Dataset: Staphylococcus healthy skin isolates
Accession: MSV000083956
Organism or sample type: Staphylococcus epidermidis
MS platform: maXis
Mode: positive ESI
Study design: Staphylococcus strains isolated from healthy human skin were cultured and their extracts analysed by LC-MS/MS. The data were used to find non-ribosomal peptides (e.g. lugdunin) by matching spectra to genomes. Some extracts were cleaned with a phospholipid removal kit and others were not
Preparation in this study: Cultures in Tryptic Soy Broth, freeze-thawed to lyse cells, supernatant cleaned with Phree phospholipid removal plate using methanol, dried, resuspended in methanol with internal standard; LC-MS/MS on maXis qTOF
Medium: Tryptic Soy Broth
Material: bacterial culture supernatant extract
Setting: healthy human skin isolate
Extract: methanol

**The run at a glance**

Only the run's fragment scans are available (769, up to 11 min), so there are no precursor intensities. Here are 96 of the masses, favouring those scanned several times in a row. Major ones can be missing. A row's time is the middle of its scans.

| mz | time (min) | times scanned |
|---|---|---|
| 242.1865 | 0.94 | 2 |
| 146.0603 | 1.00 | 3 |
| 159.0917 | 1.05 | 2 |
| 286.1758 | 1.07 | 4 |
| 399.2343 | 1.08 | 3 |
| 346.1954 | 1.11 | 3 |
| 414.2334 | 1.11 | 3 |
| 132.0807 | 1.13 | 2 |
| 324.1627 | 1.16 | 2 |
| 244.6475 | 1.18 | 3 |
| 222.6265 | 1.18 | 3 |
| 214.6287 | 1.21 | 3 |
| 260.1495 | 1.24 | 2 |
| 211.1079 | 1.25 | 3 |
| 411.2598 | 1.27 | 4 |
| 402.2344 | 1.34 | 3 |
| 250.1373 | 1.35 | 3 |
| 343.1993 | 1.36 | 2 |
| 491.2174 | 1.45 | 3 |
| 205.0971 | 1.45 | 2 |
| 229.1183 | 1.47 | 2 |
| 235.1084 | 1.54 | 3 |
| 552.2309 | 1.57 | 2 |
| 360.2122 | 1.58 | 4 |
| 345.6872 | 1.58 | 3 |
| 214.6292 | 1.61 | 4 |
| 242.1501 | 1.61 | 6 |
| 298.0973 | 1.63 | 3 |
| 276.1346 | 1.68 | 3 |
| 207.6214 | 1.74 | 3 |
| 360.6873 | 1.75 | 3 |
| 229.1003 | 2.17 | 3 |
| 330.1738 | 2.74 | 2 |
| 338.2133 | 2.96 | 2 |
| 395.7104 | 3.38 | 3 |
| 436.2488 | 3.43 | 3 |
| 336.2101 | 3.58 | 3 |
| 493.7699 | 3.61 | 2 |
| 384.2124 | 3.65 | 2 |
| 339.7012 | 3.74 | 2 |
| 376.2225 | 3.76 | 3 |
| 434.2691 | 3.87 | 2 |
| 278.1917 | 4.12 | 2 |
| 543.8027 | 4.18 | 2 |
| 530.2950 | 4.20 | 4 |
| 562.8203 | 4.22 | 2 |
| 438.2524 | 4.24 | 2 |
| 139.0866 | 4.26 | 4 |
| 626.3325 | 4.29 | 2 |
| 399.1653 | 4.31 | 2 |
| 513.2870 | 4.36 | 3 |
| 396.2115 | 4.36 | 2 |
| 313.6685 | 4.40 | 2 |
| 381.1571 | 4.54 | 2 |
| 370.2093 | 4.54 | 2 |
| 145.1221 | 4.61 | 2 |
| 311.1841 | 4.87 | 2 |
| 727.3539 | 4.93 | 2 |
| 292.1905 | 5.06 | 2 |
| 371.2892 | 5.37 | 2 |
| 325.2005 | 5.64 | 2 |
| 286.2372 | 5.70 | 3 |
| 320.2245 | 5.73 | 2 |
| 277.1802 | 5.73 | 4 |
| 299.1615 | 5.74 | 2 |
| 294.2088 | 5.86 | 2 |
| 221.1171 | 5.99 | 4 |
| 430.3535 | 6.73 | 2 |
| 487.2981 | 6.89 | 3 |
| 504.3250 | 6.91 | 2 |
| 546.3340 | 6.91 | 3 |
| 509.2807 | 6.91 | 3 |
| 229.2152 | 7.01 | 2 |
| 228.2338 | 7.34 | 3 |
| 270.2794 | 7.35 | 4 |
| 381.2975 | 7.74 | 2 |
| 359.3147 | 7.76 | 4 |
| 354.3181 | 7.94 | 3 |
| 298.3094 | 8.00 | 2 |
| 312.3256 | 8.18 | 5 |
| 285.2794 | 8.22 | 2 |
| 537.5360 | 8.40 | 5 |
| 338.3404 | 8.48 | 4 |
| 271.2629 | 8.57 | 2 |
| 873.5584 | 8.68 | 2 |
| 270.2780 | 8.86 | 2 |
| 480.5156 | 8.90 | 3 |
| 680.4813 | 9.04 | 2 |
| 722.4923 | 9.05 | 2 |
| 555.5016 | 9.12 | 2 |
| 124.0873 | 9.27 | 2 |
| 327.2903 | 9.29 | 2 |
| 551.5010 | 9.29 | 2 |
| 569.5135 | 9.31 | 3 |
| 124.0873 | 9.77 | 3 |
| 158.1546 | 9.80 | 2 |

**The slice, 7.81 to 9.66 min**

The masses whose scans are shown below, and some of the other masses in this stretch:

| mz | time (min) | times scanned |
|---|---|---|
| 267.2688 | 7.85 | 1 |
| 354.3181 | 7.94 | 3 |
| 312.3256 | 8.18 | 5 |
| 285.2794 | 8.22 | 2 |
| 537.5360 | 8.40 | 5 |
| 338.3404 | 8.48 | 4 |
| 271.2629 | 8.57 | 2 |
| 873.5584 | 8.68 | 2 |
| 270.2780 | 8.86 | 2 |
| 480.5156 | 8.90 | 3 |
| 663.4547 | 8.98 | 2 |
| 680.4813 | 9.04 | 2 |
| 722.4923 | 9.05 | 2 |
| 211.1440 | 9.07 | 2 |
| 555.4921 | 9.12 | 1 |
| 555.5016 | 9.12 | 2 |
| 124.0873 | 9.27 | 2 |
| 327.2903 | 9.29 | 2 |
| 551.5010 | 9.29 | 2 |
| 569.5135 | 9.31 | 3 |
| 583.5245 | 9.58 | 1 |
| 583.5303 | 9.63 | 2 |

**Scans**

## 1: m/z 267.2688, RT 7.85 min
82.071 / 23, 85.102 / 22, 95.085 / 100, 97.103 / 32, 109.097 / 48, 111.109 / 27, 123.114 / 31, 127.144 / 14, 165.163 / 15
Ion formula C18H35O+; adduct and structure open. (p = 0.95).
Peaks:
- 85.102 C6H13+
- 95.085 C7H11+
- 97.103 C7H13+
- 165.163 C12H21+

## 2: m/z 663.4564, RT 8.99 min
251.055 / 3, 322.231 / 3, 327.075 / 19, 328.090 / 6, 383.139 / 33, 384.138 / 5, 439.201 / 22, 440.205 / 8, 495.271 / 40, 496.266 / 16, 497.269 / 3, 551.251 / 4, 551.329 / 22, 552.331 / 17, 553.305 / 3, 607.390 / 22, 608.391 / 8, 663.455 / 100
Level 3: C42H63O4P | [M+H]+ | Tris(2,4-di-tert-butylphenyl)phosphate or isomer | CC(C)(C)c1ccc(OP(=O)(Oc2ccc(C(C)(C)C)cc2C(C)(C)C)Oc2ccc(C(C)(C)C)cc2C(C)(C)C)c(C(C)(C)C)c1. Class: Organic phosphoric acids and derivatives.
Peaks:
- 327.075 C18H16O4P+
- 383.139 C22H24O4P+
- 439.201 C26H32O4P+
- 495.271 C30H40O4P+
- 551.329 C34H48O4P+
- 607.390 C38H56O4P+
- 663.455 C42H64O4P+ (precursor)

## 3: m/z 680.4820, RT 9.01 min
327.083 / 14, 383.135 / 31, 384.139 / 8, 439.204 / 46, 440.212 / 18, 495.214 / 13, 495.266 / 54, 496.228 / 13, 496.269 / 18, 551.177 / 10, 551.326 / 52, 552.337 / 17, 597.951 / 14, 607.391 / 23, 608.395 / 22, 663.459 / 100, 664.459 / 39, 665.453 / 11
Appears at about the same time as scan 2, and the two masses fit one molecule, C42H63O4P, as [M+H]+ there and [M+NH4]+ here. Likely Tris(2,4-di-tert-butylphenyl)phosphate, CC(C)(C)c1ccc(OP(=O)(Oc2ccc(C(C)(C)C)cc2C(C)(C)C)Oc2ccc(C(C)(C)C)cc2C(C)(C)C)c(C(C)(C)C)c1 (C42H63O4P, [M+NH4]+). (p = 0.81). Class: Organic phosphoric acids and derivatives.
Candidates for C42H63O4P [M+NH4]+, with the chance of each:
- Tris(2,4-di-tert-butylphenyl)phosphate, CC(C)(C)c1ccc(OP(=O)(Oc2ccc(C(C)(C)C)cc2C(C)(C)C)Oc2ccc(C(C)(C)C)cc2C(C)(C)C)c(C(C)(C)C)c1, p=81%
- not listed, p=19%
Peaks:
- 439.204 C26H32O4P+
- 495.266 C30H40O4P+
- 551.326 C34H48O4P+
- 607.391 C38H56O4P+
- 663.459 C42H64O4P+

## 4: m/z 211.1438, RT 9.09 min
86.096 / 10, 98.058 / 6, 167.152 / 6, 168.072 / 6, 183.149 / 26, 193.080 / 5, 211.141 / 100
Ion formula C11H19N2O2+; adduct and structure open. (p = 0.94). Class: Carboxylic acids and derivatives.
Candidates for C11H18N2O2 [M+H]+, with the chance of each:
- Cyclo(proline-leucine), CC(C)CC1NC(=O)C2CCCN2C1=O, p=12%
- CCCCC1NC(=O)C2CCCN2C1=O, p=7%
- not listed, p=81%
Peaks:
- 86.096 C5H12N+
- 98.058 C5H8NO+
- 167.152 C10H19N2+
- 183.149 C10H19N2O+

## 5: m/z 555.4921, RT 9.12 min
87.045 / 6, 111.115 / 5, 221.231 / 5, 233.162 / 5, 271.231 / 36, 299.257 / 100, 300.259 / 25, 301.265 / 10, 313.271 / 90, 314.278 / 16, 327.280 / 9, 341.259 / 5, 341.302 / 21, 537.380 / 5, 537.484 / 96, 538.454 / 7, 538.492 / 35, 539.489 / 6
Likely formula C34H66O5 ([M+H]+, ion C34H67O5+). (p = 0.97). Class: Glycerolipids.
Peaks:
- 87.045 C4H7O2+
- 111.115 C8H15+
- 299.257 C18H35O3+
- 313.271 C19H37O3+
- 341.302 C21H41O3+
- 537.484 C34H65O4+

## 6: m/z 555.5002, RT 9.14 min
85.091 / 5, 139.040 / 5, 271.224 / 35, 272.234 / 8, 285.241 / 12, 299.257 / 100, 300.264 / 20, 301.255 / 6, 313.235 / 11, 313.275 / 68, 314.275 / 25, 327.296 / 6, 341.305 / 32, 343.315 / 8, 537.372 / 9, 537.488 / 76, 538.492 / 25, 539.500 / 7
Likely formula C34H66O5 ([M+H]+, ion C34H67O5+). (p = 0.97). Class: Glycerolipids.
Peaks:
- 139.040 C7H7O3+
- 271.224 C16H31O3+
- 285.241 C17H33O3+
- 299.257 C18H35O3+
- 301.255 C21H33O+
- 313.235 C18H33O4+
- 313.275 C19H37O3+
- 341.305 C21H41O3+
- 537.488 C34H65O4+

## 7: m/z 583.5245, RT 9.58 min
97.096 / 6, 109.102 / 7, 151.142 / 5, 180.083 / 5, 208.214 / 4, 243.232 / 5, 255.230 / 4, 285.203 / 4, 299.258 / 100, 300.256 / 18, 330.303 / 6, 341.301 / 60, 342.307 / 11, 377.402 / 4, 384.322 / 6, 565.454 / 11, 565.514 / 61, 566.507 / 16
Ion formula probably C36H71O5+.
Peaks:
- 109.102 C8H13+
- 243.232 C15H31O2+
- 255.230 C16H31O2+
- 285.203 C16H29O4+
- 299.258 C18H35O3+
- 341.301 C21H41O3+
- 565.514 C36H69O4+

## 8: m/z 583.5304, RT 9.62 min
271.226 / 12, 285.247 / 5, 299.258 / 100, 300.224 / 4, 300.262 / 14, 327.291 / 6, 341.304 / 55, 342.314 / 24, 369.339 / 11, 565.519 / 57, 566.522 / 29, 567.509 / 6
Ion formula probably C36H71O5+.
Peaks:
- 271.226 C16H31O3+
- 299.258 C18H35O3+
- 327.291 C20H39O3+
- 341.304 C21H41O3+
- 369.339 C23H45O3+
- 565.519 C36H69O4+

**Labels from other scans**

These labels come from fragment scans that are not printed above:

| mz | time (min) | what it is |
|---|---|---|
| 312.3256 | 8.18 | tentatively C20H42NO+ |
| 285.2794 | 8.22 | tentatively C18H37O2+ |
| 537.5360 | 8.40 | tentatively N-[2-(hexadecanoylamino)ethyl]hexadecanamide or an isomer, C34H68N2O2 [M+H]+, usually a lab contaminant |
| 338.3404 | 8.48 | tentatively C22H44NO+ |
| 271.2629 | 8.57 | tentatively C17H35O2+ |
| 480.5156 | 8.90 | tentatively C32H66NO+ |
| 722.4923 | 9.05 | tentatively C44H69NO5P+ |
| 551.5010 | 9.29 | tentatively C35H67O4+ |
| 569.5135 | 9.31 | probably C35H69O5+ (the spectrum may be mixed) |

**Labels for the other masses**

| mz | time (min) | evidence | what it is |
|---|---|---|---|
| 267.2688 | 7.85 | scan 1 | C18H35O+ |
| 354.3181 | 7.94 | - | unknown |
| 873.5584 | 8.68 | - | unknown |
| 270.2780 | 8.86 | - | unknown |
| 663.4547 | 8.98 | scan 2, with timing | probably [M+H]+ of the molecule that gives 680.4813 (likely Tris(2,4-di-tert-butylphenyl)phosphate), usually a lab contaminant |
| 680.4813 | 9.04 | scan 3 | likely Tris(2,4-di-tert-butylphenyl)phosphate, C42H63O4P [M+NH4]+, usually a lab contaminant |
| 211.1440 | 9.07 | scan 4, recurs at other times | C11H19N2O2+ (perhaps background, or a peak's tail) |
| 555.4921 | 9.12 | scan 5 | probably C34H66O5 [M+H]+ |
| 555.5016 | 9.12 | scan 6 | probably C34H66O5 [M+H]+ |
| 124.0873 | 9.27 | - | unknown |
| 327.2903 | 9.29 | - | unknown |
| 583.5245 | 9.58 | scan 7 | tentatively C36H71O5+ |
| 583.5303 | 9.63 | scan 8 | tentatively C36H71O5+ |

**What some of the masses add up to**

- At 9.04 min, 2 masses probably come from one molecule, likely Tris(2,4-di-tert-butylphenyl)phosphate (C42H63O4P), usually a lab contaminant: 680.4813 [M+NH4]+ and 663.4547 [M+H]+.